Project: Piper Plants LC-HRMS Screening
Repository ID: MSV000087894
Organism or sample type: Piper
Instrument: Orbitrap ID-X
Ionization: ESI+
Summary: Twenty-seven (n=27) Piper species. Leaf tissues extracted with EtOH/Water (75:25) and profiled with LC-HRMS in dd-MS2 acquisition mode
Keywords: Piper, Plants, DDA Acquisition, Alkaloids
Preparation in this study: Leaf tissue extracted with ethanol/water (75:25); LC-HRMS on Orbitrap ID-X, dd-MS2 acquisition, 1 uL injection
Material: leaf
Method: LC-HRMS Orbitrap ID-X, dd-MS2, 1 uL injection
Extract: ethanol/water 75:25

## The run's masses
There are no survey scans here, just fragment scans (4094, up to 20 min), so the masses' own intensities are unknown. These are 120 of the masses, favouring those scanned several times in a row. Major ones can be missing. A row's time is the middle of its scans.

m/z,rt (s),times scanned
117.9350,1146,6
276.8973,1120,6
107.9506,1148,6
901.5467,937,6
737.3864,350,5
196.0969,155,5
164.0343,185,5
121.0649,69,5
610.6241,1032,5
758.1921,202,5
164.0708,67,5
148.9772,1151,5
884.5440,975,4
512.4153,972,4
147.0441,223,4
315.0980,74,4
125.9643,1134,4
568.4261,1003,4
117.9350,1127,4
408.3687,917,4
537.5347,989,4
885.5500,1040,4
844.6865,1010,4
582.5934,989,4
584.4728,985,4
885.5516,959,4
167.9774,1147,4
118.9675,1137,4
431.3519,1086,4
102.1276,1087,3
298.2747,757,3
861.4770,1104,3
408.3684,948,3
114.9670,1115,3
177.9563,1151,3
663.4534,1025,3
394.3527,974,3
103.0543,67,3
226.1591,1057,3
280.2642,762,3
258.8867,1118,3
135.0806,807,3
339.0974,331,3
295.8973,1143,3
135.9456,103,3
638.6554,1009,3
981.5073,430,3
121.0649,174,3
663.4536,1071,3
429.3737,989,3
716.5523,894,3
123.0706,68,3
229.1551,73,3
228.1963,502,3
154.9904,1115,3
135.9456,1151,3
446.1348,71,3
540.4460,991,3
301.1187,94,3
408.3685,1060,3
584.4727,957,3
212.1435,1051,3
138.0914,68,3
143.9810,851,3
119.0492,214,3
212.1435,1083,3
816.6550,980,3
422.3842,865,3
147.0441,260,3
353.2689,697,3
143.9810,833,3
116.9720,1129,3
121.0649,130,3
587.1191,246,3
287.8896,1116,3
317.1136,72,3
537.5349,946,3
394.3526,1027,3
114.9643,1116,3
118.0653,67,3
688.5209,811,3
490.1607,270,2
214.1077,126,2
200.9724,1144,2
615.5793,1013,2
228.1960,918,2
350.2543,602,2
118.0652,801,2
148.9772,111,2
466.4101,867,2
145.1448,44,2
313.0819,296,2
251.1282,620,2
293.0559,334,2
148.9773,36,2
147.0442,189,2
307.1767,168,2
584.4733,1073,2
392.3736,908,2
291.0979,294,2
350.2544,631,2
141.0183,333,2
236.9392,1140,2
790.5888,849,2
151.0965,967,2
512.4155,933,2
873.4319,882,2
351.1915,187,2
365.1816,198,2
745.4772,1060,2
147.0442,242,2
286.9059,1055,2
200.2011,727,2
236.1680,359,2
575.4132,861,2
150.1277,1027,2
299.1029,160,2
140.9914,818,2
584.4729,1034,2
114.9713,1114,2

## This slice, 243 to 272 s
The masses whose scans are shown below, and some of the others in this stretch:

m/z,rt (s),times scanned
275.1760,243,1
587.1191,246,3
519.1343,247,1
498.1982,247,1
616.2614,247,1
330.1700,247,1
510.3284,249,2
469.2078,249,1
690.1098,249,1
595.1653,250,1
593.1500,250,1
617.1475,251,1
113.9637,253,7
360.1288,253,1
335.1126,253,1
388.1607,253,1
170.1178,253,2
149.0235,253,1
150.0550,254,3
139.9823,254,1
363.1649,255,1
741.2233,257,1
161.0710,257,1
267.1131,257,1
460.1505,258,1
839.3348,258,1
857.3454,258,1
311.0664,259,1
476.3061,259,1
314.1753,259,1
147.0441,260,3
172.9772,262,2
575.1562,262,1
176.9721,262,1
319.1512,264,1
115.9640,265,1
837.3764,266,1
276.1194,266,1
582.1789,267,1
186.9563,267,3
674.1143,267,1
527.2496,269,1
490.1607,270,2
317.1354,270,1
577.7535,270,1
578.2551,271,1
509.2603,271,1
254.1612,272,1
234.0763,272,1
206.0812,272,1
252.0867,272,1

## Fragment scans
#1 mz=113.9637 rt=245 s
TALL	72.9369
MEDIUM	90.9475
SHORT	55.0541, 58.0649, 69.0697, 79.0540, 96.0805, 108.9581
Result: Likely iron adduct ion: FeC2H4NO+.

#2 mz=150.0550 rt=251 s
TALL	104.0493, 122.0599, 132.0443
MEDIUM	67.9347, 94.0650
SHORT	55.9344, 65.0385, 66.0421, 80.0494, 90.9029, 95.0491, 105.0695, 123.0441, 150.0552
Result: Ion formula C8H8NO2+; adduct and structure open.
Assigned peaks: 150.0552 = C8H8NO2+ precursor; 132.0443 = C8H6NO+; 123.0441 = C7H7O2+; 122.0599 = C7H8NO+; 104.0493 = C7H6N+; 95.0491 = C6H7O+; 94.0650 = C6H8N+; 80.0494 = C5H6N+; 65.0385 = C5H5+

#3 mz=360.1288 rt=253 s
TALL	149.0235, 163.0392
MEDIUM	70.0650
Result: Ion formula C15H22NO9+; adduct and structure open.
Assigned peaks: 163.0392 = C9H7O3+; 149.0235 = C8H5O3+

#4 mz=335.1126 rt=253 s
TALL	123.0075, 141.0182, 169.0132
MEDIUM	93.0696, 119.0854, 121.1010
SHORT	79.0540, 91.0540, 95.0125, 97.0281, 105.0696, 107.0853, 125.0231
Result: Ion formula probably C17H19O7+.
Assigned peaks: 169.0132 = C7H5O5+; 141.0182 = C6H5O4+; 125.0231 = C6H5O3+; 121.1010 = C9H13+; 119.0854 = C9H11+; 107.0853 = C8H11+; 105.0696 = C8H9+; 97.0281 = C5H5O2+; 95.0125 = C5H3O2+; 93.0696 = C7H9+; 91.0540 = C7H7+; 79.0540 = C6H7+

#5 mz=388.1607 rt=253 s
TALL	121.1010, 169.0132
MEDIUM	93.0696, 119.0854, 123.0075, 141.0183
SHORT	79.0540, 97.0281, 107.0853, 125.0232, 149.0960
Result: Reads as metal adduct ion.

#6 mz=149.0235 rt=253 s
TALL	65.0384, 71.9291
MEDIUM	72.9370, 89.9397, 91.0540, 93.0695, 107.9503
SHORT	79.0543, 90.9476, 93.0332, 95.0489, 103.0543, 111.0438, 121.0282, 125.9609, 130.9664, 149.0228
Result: Reads as inorganic or metal-containing ion.

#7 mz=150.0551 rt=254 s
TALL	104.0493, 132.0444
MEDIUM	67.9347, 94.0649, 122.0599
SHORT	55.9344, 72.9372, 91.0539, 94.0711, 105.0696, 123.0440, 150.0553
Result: Ion C8H8NO2+, likely [M+H]+ of C8H7NO2; structure open.
Chance of each structure for C8H7NO2 [M+H]+: 5,6-Dihydroxyindole, Oc1cc2cc[nH]c2cc1O 0.31; 3H-indole-2,3-diol, OC1=Nc2ccccc2C1O 0.04; other 0.65
Assigned peaks: 150.0553 = C8H8NO2+ precursor; 132.0444 = C8H6NO+; 123.0440 = C7H7O2+; 122.0599 = C7H8NO+; 104.0493 = C7H6N+; 94.0649 = C6H8N+; 91.0539 = C7H7+

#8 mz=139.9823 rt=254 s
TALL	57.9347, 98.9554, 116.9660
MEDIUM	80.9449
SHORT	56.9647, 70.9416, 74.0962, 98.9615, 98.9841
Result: Reads as inorganic or metal-containing ion.

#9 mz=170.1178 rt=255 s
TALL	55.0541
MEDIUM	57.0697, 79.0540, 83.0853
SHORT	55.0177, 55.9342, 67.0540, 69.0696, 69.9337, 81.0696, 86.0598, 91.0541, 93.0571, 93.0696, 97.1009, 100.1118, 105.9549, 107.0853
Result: Level 3: related to the [M+H-H2O]+ ion of Azelaic acid, O=C(O)CCCCCCCC(=O)O, with +HN -O (-0.9840 Da). That gives C9H16NO2+. Reads as O replaced by NH (such as acid to amide). The scaffold is a hypothesis.
Assigned peaks: 107.0853 = C8H11+; 100.1118 = C6H14N+; 97.1009 = C7H13+; 93.0696 = C7H9+; 91.0541 = C7H7+; 86.0598 = C4H8NO+; 83.0853 = C6H11+; 81.0696 = C6H9+; 79.0540 = C6H7+; 69.0696 = C5H9+; 67.0540 = C5H7+; 55.0541 = C4H7+; 55.0177 = C3H3O+

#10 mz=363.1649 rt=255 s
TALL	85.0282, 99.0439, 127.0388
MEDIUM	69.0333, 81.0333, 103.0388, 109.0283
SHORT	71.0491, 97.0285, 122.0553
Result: Ion formula C16H27O9+; adduct and structure open.
Assigned peaks: 127.0388 = C6H7O3+; 109.0283 = C6H5O2+; 103.0388 = C4H7O3+; 99.0439 = C5H7O2+; 97.0285 = C5H5O2+; 85.0282 = C4H5O2+; 81.0333 = C5H5O+; 71.0491 = C4H7O+; 69.0333 = C4H5O+

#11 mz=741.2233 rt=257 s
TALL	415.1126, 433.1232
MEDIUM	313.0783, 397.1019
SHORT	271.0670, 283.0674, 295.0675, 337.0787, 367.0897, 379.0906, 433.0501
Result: Ion formula C33H41O19+; adduct and structure open. This scan alone may not settle the call.

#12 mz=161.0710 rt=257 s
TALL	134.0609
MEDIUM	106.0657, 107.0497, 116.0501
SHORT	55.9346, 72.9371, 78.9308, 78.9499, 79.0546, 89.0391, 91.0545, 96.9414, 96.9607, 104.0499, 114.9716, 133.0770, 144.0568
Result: Ion formula probably C9H9N2O+.

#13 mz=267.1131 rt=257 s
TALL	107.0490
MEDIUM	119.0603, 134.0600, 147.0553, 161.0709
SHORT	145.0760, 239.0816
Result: Ion formula probably C16H15N2O2+.
Assigned peaks: 239.0816 = C14H11N2O2+; 161.0709 = C9H9N2O+; 147.0553 = C8H7N2O+; 145.0760 = C9H9N2+; 134.0600 = C8H8NO+; 119.0603 = C7H7N2+; 107.0490 = C7H7O+

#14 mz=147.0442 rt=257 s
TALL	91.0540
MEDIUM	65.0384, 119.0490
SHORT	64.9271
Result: Ion formula C9H7O2+; adduct and structure open.
Assigned peaks: 119.0490 = C8H7O+; 91.0540 = C7H7+; 65.0384 = C5H5+

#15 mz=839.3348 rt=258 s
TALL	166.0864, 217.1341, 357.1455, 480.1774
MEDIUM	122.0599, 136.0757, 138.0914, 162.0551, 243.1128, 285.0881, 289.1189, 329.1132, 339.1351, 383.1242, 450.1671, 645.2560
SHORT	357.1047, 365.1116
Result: Ion C41H51N4O15+, likely [M+H]+ of C41H50N4O15; structure open.
Chance of each structure for C41H50N4O15 [M+H]+: Ep-PxB-2, COC(=O)C1C(=O)c2c([nH]c(Cc3[nH]c(C=O)c(C)c3CCOC3OC(CO)C(O)C(O)C3O)c2C)C1c1[nH]c(C=C2NC(=O)C(C(O)CO)=C2C)c(C)c1CCC(=O)O 0.11; other 0.89
Assigned peaks: 645.2560 = C34H37N4O9+; 365.1116 = C20H17N2O5+; 357.1455 = C22H19N3O2+•; 339.1351 = C22H17N3O+•; 329.1132 = C17H17N2O5+; 289.1189 = C15H17N2O4+; 243.1128 = C14H15N2O2+; 217.1341 = C13H17N2O+; 166.0864 = C9H12NO2+; 162.0551 = C9H8NO2+; 138.0914 = C8H12NO+; 136.0757 = C8H10NO+; 122.0599 = C7H8NO+

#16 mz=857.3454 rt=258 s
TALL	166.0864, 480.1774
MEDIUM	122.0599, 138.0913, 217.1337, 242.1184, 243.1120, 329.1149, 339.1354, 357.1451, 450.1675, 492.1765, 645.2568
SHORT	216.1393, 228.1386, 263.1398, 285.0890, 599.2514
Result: Ion formula probably C41H53N4O16+. This ion alone may not settle the call.
Assigned peaks: 492.1765 = C26H26N3O7+; 357.1451 = C19H21N2O5+; 339.1354 = C22H17N3O+•; 329.1149 = C20H15N3O2+•; 285.0890 = C18H11N3O+•; 243.1120 = C14H15N2O2+; 228.1386 = C15H18NO+; 217.1337 = C13H17N2O+; 166.0864 = C9H12NO2+; 138.0913 = C8H12NO+; 122.0599 = C7H8NO+

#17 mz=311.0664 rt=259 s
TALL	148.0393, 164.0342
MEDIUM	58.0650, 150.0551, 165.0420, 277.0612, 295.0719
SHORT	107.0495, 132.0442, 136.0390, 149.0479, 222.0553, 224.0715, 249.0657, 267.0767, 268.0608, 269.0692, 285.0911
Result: Ion C16H11N2O5+, likely [M+H]+ of C16H10N2O5; structure open.
Chance of each structure for C16H10N2O5 [M+H]+: 2-(4,5-dihydroxy-3-oxo-1H-isoindol-2-yl)isoindole-1,3-dione, O=C1c2c(ccc(O)c2O)CN1N1C(=O)c2ccccc2C1=O 0.11; other 0.89
Assigned peaks: 268.0608 = C15H10NO4+; 267.0767 = C15H11N2O3+; 249.0657 = C15H9N2O2+; 222.0553 = C14H8NO2+; 165.0420 = C8H7NO3+•; 164.0342 = C8H6NO3+; 148.0393 = C8H6NO2+; 136.0390 = C7H6NO2+; 132.0442 = C8H6NO+

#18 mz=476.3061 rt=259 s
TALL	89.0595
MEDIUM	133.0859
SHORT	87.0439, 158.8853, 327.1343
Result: C20H42O11, seen as [M+NH4]+; assigned to decaethylene glycol, OCCOCCOCCOCCOCCOCCOCCOCCOCCOCCO.
Chance of each structure for C20H42O11 [M+NH4]+: decaethylene glycol, OCCOCCOCCOCCOCCOCCOCCOCCOCCOCCO 0.90; other 0.10
Assigned peaks: 133.0859 = C6H13O3+ (piece *CCOCCOCCO); 89.0595 = C4H9O2+ (piece *CCOCCO); 87.0439 = C4H7O2+

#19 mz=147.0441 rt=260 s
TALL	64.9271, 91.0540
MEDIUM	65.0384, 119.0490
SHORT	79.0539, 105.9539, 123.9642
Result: Ion formula C9H7O2+; adduct and structure open.
Assigned peaks: 119.0490 = C8H7O+; 91.0540 = C7H7+; 65.0384 = C5H5+

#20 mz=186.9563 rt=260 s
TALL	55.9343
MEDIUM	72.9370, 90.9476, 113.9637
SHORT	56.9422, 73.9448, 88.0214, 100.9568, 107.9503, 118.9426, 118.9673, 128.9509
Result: Reads as inorganic or metal-containing ion.

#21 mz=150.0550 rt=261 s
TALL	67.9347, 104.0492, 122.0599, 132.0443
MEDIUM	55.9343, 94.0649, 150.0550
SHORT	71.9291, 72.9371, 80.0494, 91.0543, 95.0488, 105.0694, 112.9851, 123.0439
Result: Ion formula C8H8NO2+; adduct and structure open.
Assigned peaks: 150.0550 = C8H8NO2+ precursor; 132.0443 = C8H6NO+; 123.0439 = C7H7O2+; 122.0599 = C7H8NO+; 104.0492 = C7H6N+; 95.0488 = C6H7O+; 94.0649 = C6H8N+; 91.0543 = C7H7+; 80.0494 = C5H6N+

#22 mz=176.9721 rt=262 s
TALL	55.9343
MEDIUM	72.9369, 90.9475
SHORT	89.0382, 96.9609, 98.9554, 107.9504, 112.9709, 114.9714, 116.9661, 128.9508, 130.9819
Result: Reads as inorganic or metal-containing ion.

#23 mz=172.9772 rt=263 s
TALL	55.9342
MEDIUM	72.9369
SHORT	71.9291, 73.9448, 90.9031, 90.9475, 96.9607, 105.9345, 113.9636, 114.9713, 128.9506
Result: Reads as inorganic or metal-containing ion.

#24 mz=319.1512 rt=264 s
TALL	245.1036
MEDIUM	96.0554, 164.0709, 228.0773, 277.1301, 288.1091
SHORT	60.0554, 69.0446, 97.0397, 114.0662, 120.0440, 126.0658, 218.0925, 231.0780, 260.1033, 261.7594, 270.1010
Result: Neutral losses: CH5N to 288.1091. Fragments with one fitting formula: 126.0658 C5H8N3O+, 114.0662 C4H8N3O+, 97.0397 C4H5N2O+, 96.0554 C4H6N3+, 69.0446 C3H5N2+. Formula candidates: C14H19N6O3+, score 0.41.

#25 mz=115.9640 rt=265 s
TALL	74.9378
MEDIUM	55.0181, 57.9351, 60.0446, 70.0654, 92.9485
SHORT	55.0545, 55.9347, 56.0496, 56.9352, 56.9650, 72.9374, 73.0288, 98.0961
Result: Likely nickel adduct ion: NiC2H4NO+.

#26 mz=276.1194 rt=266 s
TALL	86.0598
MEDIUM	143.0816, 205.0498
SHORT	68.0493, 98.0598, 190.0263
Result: Ion C10H18N3O6+, likely [M+H]+ of C10H17N3O6; structure open.
Chance of each structure for C10H17N3O6 [M+H]+: NCC(=O)N1CC(O)CC1C(=O)NC(CO)C(=O)O 0.25; NC(CO)C(=O)N1CC(O)CC1C(=O)NCC(=O)O (in silico) 0.05; other 0.70
Assigned peaks: 143.0816 = C6H11N2O2+; 98.0598 = C5H8NO+; 86.0598 = C4H8NO+; 68.0493 = C4H6N+

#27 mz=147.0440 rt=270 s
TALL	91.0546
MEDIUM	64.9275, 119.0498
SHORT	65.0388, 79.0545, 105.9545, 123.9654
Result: Ion formula C9H7O2+; adduct and structure open.
Assigned peaks: 119.0498 = C8H7O+; 91.0546 = C7H7+; 65.0388 = C5H5+

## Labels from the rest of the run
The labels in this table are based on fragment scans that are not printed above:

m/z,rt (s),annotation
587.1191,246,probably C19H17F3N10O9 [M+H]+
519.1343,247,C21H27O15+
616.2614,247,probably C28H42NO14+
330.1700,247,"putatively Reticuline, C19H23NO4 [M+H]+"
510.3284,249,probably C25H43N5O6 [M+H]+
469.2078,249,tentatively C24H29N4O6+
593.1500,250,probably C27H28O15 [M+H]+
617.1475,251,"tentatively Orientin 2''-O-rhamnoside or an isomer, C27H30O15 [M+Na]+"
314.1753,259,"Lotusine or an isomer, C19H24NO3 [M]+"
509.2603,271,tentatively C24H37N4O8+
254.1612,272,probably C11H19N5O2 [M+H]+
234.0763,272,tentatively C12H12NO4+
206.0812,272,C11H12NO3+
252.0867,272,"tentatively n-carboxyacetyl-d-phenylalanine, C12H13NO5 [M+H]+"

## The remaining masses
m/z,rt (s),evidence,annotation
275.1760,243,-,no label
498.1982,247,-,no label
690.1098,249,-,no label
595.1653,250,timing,probably [M+H]+ of the molecule that gives 617.1475 (tentatively Orientin 2''-O-rhamnoside or an isomer)
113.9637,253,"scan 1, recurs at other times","probably an iron adduct ion (perhaps background, or a peak's tail)"
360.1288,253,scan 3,C15H22NO9+
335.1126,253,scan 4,tentatively C17H19O7+
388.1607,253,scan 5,probably a metal adduct ion
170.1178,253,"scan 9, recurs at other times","C9H16NO2+ (perhaps background, or a peak's tail)"
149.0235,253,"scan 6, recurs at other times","probably an inorganic or metal-containing ion (perhaps background, or a peak's tail)"
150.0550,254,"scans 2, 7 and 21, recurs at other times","probably C8H7NO2 [M+H]+ (perhaps background, or a peak's tail)"
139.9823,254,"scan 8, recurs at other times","probably an inorganic or metal-containing ion (perhaps background, or a peak's tail)"
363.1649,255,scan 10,C16H27O9+
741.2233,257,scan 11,probably C33H41O19+
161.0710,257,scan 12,tentatively C9H9N2O+
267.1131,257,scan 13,tentatively C16H15N2O2+
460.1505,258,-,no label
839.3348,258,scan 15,probably C41H50N4O15 [M+H]+
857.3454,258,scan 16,tentatively C41H53N4O16+
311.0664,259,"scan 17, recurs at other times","probably C16H10N2O5 [M+H]+ (perhaps background, or a peak's tail)"
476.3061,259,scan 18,"decaethylene glycol, C20H42O11 [M+NH4]+, usually a lab contaminant"
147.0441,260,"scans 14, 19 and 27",C9H7O2+
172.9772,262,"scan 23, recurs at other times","probably an inorganic or metal-containing ion (perhaps background, or a peak's tail)"
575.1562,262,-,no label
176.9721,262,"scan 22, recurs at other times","probably an inorganic or metal-containing ion (perhaps background, or a peak's tail)"
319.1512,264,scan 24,no label
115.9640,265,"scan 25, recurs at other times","probably a nickel adduct ion (perhaps background, or a peak's tail)"
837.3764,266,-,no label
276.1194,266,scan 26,probably C10H17N3O6 [M+H]+
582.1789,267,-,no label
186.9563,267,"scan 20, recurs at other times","probably an inorganic or metal-containing ion (perhaps background, or a peak's tail)"
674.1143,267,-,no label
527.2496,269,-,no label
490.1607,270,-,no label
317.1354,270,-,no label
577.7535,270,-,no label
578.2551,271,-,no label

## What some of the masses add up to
- At 251 s, 2 masses probably come from one molecule, tentatively Orientin 2''-O-rhamnoside or an isomer (C27H30O15): 617.1475 [M+Na]+ and 595.1653 [M+H]+.